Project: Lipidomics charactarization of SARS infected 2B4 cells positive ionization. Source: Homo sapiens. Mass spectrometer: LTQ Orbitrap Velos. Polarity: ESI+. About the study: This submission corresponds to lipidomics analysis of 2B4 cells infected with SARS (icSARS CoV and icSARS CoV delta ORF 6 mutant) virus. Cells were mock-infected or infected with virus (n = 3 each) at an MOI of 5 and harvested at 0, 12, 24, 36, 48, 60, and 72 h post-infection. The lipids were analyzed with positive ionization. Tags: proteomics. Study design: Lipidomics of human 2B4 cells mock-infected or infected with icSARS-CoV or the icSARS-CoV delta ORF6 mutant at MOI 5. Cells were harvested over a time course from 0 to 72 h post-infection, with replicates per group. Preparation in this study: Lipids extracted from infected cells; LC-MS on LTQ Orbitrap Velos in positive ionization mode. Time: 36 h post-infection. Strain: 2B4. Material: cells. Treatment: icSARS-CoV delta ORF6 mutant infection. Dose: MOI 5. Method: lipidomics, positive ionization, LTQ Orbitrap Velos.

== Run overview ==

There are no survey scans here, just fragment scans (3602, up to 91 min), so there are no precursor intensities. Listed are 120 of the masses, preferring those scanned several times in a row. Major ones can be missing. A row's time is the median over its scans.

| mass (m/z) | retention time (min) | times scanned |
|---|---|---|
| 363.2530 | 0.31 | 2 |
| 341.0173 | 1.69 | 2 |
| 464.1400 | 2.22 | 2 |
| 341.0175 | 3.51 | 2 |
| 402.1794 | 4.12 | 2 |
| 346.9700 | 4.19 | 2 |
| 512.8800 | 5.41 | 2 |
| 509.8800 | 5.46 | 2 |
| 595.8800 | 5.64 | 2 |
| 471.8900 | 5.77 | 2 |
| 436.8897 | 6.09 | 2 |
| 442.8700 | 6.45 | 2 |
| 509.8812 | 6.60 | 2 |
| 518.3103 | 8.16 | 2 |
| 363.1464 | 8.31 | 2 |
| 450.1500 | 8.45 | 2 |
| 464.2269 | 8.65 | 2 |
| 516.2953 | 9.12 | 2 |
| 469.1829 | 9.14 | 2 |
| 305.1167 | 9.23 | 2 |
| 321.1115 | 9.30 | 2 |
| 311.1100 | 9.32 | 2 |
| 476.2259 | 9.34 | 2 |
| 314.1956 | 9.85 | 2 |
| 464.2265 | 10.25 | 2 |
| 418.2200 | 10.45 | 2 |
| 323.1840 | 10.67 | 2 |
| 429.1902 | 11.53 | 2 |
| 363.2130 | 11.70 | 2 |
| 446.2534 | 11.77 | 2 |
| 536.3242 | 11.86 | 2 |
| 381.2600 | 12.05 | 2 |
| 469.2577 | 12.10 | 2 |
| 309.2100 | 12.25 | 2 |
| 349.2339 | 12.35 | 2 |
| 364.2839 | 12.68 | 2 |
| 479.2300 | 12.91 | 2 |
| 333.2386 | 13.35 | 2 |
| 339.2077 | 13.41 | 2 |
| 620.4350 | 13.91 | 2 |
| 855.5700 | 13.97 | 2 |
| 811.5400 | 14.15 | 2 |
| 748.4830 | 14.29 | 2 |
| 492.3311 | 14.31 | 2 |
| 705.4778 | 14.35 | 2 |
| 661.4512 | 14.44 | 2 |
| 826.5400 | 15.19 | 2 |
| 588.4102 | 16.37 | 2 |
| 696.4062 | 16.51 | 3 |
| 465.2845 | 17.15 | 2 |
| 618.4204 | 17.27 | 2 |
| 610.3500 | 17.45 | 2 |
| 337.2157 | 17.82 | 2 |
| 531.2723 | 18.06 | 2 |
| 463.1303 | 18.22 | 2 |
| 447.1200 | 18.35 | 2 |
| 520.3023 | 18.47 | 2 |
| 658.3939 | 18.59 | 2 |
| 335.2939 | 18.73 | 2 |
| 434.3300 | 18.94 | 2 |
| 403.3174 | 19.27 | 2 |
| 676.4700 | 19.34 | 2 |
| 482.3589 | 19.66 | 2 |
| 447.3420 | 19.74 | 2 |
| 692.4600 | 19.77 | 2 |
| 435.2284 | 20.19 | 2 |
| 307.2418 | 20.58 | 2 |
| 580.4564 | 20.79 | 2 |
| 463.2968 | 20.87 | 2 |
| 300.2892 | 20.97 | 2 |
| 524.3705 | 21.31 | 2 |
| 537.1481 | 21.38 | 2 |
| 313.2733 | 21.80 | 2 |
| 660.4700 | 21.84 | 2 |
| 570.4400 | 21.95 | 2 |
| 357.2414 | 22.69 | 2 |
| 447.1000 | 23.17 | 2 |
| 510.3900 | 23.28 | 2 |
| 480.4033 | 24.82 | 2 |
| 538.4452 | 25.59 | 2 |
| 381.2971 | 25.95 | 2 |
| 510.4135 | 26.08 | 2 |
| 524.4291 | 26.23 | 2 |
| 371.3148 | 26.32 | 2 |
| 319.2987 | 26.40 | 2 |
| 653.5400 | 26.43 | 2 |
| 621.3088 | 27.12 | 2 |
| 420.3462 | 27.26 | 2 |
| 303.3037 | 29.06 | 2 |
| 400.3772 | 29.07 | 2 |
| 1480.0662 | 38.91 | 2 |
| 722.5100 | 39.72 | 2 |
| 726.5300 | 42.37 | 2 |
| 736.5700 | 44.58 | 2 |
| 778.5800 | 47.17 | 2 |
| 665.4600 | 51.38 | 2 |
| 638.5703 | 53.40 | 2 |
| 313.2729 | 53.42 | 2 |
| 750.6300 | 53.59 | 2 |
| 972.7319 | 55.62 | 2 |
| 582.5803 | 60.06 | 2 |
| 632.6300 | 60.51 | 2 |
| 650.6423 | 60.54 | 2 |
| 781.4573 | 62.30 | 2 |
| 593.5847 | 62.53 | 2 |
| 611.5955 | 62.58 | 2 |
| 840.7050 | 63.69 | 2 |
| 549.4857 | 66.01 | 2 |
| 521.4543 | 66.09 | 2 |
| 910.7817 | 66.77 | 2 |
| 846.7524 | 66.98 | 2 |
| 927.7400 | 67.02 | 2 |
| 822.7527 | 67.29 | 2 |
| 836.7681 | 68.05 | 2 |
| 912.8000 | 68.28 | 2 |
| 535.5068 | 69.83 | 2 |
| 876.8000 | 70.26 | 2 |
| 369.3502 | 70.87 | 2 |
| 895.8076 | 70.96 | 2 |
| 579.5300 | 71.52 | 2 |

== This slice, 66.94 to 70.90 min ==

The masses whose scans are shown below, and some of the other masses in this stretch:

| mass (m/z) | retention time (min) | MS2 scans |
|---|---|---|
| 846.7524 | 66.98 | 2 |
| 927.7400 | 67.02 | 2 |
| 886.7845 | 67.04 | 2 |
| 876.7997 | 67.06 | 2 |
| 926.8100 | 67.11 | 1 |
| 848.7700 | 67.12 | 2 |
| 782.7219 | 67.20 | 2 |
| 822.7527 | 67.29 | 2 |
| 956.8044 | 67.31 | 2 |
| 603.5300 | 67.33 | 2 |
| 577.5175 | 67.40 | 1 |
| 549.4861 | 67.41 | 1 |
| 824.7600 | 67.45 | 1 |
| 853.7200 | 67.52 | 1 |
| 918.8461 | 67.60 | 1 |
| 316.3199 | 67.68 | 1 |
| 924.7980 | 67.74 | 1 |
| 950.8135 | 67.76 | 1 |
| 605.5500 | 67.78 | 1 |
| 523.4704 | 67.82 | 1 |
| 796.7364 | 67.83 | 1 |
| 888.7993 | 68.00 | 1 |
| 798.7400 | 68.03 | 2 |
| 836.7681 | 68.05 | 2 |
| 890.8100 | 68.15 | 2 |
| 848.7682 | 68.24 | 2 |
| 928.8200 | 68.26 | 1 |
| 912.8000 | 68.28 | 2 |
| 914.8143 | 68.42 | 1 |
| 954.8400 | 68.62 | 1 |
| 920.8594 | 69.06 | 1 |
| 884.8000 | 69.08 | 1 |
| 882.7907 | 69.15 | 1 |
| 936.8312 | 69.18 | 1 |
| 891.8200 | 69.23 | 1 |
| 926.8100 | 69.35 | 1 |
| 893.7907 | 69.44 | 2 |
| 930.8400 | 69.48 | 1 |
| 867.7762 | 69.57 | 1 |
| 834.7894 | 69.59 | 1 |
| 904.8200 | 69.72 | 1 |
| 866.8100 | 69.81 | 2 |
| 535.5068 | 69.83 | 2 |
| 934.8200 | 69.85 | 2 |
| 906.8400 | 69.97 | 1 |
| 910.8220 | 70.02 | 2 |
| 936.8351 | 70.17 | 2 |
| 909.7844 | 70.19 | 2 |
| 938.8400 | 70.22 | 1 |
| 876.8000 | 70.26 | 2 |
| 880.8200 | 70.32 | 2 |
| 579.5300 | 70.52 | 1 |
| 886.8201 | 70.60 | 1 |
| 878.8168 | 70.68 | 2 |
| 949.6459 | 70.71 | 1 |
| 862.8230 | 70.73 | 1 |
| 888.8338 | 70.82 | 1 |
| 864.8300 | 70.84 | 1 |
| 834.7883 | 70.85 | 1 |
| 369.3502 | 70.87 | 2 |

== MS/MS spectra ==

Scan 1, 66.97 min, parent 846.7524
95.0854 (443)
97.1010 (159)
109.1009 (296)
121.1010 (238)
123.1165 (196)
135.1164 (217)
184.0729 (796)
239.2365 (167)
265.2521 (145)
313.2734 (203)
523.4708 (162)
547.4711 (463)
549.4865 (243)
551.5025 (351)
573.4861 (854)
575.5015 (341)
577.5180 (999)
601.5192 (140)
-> Lipid: TG 50:3 (C53H96O6, [M+NH4]+).
Peak formulas, by exact mass: 601.5192 C39H69O4+; 577.5180 C37H69O4+; 575.5015 C37H67O4+; 573.4861 C37H65O4+; 551.5025 C35H67O4+; 549.4865 C35H65O4+; 547.4711 C35H63O4+; 523.4708 C33H63O4+; 313.2734 C19H37O3+; 265.2521 C18H33O+; 239.2365 C16H31O+; 135.1164 C10H15+; 123.1165 C9H15+; 121.1010 C9H13+; 109.1009 C8H13+; 97.1010 C7H13+; 95.0854 C7H11+

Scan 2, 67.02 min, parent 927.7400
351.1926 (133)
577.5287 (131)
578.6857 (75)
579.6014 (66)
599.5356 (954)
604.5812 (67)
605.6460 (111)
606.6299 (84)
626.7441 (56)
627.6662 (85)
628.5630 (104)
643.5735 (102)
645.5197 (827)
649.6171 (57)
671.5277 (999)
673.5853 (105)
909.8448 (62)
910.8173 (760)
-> Ion formula C59H100NaO6+; adduct and structure open. This scan alone may not settle the call. Confidence 0.96.
Peak formulas, by exact mass: 673.5853 C45H78NaO2+; 645.5197 C42H70NaO3+; 599.5356 C38H72NaO3+; 577.5287 C39H70NaO+; 351.1926 C21H28NaO3+

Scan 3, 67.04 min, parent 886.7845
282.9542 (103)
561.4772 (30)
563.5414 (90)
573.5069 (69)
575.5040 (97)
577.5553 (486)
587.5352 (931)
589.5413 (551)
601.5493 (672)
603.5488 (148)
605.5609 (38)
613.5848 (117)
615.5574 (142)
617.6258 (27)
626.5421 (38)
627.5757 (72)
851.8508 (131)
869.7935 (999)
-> Tentative composition C56H104NO6+.

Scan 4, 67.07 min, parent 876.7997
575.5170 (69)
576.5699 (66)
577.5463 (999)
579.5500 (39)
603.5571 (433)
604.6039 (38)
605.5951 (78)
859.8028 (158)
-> Tentative composition C55H106NO6+. This scan alone may not settle the call.

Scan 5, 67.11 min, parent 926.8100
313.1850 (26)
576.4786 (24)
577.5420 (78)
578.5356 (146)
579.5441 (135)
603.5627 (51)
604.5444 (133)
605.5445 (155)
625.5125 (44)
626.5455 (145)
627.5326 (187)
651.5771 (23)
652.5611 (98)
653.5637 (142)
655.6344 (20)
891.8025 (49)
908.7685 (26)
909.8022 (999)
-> Tentative composition C59H106NO6+. What was isolated is the M+2 isotope of that ion.

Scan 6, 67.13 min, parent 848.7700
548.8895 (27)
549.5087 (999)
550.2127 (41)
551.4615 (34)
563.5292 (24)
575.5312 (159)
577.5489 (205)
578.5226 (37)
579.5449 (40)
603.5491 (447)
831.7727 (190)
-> Ion formula C53H102NO6+; adduct and structure open. This scan alone may not settle the call.

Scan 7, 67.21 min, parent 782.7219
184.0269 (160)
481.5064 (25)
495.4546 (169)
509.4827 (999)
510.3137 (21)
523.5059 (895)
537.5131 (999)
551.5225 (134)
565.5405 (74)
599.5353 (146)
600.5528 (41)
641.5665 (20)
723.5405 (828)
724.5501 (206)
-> Ion formula C48H96NO6+; adduct and structure open.

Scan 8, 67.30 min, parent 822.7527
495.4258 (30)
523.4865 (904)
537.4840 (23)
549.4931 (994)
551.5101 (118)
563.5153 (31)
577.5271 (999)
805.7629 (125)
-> Ion formula C51H100NO6+; adduct and structure open.

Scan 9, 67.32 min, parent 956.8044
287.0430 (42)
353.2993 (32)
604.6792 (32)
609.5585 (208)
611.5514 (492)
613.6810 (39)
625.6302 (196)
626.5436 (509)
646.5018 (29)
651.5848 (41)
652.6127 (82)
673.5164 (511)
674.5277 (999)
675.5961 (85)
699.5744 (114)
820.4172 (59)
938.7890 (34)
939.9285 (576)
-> Tentative composition C63H106NO5+. This scan alone may not settle the call. Confidence 0.72.
Peak formulas, by exact mass: 674.5277 C45H70O4+•; 673.5164 C45H69O4+; 651.5848 C48H75+; 626.5436 C45H70O+•; 625.6302 C44H81O+; 611.5514 C45H71+; 609.5585 C42H73O2+

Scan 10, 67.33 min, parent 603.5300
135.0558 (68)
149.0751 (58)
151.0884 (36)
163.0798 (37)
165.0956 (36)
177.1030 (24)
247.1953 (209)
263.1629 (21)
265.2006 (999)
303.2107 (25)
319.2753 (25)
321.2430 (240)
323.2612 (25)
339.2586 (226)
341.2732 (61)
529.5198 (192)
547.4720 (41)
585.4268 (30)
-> Ion formula C39H71O4+; adduct and structure open. This scan alone may not settle the call. Some main peaks are unassigned, so the spectrum may be mixed.

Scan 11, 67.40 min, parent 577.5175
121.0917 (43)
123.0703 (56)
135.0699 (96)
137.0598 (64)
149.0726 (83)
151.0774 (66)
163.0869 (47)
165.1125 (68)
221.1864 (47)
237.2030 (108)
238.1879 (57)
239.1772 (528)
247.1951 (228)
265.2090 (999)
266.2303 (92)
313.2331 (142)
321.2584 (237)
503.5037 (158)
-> Ion formula C37H69O4+; adduct and structure open. This scan alone may not settle the call.

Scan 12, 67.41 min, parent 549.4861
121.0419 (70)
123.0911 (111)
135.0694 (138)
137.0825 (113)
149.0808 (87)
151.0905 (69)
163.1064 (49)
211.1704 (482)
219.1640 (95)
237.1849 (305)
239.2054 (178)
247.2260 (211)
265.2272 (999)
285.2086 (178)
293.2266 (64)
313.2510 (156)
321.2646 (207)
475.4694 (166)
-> Ion formula C35H65O4+; adduct and structure open. This scan alone may not settle the call.

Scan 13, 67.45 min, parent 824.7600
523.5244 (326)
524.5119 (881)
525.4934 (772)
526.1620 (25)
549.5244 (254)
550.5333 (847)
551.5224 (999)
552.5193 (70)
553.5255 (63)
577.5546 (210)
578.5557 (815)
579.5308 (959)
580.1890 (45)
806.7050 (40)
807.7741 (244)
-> Tentative composition C51H100NO6+. What was isolated is the M+2 isotope of that ion.

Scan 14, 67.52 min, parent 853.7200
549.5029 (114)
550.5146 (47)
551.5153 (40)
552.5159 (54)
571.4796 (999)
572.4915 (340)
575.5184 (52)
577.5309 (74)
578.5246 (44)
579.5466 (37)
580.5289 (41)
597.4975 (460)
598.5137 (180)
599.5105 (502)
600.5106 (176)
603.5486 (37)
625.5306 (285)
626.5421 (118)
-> Tentative composition C53H98NaO6+. This scan alone may not settle the call. Some main peaks are unassigned, so the spectrum may be mixed.

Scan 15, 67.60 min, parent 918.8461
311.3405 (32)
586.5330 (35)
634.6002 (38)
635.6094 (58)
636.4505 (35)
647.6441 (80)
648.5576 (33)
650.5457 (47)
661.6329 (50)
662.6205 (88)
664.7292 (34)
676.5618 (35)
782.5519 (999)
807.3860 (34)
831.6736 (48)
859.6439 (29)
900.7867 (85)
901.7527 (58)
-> Tentative composition C58H112NO6+.

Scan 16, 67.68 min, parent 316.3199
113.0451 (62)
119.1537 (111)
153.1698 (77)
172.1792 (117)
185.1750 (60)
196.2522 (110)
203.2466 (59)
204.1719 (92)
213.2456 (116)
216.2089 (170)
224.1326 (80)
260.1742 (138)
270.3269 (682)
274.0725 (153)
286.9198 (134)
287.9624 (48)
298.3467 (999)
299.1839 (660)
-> Tentative composition C19H42NO2+.

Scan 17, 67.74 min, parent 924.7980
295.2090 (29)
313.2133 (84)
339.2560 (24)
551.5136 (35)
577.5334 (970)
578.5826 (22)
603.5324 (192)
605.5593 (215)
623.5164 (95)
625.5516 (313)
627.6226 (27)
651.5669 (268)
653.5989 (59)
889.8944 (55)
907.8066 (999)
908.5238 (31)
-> Tentative composition C59H106NO6+. Confidence 0.66.
Peak formulas, by exact mass: 651.5669 C44H75O3+; 625.5516 C42H73O3+; 603.5324 C39H71O4+; 577.5334 C41H69O+

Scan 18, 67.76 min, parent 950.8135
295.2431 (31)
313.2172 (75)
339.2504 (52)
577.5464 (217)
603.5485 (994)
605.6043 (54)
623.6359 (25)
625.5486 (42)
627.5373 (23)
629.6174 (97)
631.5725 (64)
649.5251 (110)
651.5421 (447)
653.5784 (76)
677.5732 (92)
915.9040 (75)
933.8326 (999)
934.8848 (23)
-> Tentative composition C61H108NO6+. Confidence 0.77.
Peak formulas, by exact mass: 651.5421 C39H73NO6+•; 649.5251 C39H71NO6+•; 605.6043 C44H77+; 603.5485 C43H71O+; 313.2172 C21H29O2+

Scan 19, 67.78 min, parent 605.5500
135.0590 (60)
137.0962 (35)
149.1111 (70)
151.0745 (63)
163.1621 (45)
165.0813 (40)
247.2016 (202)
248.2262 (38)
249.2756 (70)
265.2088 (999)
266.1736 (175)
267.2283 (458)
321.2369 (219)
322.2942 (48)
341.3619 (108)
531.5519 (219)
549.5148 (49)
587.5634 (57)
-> Ion formula C39H73O4+; adduct and structure open. This scan alone may not settle the call.

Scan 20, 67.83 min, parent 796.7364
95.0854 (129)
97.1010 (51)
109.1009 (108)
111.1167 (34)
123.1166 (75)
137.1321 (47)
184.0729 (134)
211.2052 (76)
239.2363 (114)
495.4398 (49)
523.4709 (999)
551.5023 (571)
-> Lipid: TG 46:0 (C49H94O6, [M+NH4]+).
Peak formulas, by exact mass: 551.5023 C35H67O4+; 523.4709 C33H63O4+; 495.4398 C31H59O4+; 239.2363 C16H31O+; 211.2052 C14H27O+; 137.1321 C10H17+; 123.1166 C9H15+; 109.1009 C8H13+; 97.1010 C7H13+; 95.0854 C7H11+

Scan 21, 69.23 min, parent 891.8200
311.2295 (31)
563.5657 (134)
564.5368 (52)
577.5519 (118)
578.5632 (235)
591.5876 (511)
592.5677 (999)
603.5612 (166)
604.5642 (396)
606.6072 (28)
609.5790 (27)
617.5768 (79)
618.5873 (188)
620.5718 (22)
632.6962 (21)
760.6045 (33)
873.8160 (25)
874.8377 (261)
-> Tentative composition C56H108NO6+. What was isolated is the M+1 isotope of that ion. Confidence 0.65.

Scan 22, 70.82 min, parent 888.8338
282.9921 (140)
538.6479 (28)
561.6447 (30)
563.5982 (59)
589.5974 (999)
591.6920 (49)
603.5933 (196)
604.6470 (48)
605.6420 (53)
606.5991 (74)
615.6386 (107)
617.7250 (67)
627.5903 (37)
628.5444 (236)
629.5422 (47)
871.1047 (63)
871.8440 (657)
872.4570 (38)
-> Ion formula C57H110NO5+; adduct and structure open. This scan alone may not settle the call.

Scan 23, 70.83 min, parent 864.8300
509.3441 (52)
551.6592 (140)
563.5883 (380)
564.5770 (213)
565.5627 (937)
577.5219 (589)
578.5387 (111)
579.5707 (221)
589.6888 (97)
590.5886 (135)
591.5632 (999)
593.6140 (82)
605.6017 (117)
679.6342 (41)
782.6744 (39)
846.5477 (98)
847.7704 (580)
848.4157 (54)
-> Tentative composition C55H108NO5+. What was isolated is the M+2 isotope of that ion.

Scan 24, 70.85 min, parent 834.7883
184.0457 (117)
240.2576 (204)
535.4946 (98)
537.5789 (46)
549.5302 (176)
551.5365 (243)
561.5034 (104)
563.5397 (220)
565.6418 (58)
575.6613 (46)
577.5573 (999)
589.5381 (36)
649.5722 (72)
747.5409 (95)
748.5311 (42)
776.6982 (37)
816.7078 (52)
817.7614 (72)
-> Tentative composition C53H104NO5+.
Peak formulas, by exact mass: 817.7614 C53H101O5+ (NH3 lost); 649.5722 C41H77O5+; 577.5573 C38H73O3+; 563.5397 C37H71O3+; 551.5365 C36H71O3+

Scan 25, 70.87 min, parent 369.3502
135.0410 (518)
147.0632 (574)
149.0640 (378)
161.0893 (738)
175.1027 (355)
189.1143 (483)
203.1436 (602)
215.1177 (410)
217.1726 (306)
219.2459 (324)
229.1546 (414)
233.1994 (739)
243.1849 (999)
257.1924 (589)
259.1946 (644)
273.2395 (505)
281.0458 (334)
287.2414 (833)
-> Ion formula C27H45+; adduct and structure open. This scan alone may not settle the call. Some main peaks are unassigned, so the spectrum may be mixed.

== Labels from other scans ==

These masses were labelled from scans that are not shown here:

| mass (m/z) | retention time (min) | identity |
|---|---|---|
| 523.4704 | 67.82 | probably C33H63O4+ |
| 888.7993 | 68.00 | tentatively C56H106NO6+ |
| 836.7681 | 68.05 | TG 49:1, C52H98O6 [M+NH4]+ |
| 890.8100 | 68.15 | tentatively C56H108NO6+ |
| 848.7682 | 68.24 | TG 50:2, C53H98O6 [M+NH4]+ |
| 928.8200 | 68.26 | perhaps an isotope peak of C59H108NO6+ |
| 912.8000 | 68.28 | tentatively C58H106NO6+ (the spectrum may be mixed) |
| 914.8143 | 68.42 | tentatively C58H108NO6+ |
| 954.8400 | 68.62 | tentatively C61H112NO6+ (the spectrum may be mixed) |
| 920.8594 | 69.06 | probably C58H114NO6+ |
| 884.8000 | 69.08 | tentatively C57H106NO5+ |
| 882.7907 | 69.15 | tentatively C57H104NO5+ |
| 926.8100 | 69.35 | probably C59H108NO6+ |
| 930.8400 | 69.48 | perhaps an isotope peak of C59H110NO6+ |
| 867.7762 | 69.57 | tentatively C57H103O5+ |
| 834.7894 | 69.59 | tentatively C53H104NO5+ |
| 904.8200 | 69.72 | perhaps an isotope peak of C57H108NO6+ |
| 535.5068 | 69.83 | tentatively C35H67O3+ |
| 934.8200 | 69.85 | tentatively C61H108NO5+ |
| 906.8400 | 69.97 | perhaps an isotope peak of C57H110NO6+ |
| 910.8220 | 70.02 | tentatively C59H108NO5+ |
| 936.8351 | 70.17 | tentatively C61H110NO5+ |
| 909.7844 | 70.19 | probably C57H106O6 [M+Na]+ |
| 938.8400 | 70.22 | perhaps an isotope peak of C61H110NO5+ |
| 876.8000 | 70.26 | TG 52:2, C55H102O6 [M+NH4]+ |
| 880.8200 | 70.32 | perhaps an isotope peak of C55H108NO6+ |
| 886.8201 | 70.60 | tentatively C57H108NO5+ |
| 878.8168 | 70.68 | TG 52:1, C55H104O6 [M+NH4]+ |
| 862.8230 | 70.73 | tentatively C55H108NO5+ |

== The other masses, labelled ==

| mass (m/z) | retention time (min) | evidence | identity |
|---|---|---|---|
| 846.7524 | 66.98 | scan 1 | TG 50:3, C53H96O6 [M+NH4]+ |
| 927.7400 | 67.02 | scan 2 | probably C59H100NaO6+ |
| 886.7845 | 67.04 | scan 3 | tentatively C56H104NO6+ |
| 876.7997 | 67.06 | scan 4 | tentatively C55H106NO6+ |
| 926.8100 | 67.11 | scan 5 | perhaps an isotope peak of C59H106NO6+ |
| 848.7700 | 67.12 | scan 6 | probably C53H102NO6+ |
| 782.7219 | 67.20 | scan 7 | probably C48H96NO6+ |
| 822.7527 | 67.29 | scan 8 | probably C51H100NO6+ |
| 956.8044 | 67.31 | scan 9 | tentatively C63H106NO5+ |
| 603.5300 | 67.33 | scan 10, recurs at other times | probably C39H71O4+ (the spectrum may be mixed) (perhaps background, or a peak's tail) |
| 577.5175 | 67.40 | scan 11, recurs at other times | probably C37H69O4+ (perhaps background, or a peak's tail) |
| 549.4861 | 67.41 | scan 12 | probably C35H65O4+ |
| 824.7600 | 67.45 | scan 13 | perhaps an isotope peak of C51H100NO6+ |
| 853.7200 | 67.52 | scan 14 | tentatively C53H98NaO6+ (the spectrum may be mixed) |
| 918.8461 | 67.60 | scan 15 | tentatively C58H112NO6+ |
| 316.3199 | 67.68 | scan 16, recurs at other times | tentatively C19H42NO2+ (perhaps background, or a peak's tail) |
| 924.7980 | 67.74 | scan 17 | tentatively C59H106NO6+ |
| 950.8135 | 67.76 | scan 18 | tentatively C61H108NO6+ |
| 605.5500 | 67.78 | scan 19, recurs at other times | probably C39H73O4+ (perhaps background, or a peak's tail) |
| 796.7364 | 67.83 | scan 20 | TG 46:0, C49H94O6 [M+NH4]+ |
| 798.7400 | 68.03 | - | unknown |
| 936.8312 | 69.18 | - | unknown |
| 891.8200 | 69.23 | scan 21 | perhaps an isotope peak of C56H108NO6+ |
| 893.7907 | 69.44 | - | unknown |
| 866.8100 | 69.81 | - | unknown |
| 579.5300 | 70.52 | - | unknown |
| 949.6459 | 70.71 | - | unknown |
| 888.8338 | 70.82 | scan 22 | probably C57H110NO5+ |
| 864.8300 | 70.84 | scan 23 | perhaps an isotope peak of C55H108NO5+ |
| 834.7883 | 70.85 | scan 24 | tentatively C53H104NO5+ |
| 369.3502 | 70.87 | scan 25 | probably C27H45+ (the spectrum may be mixed) |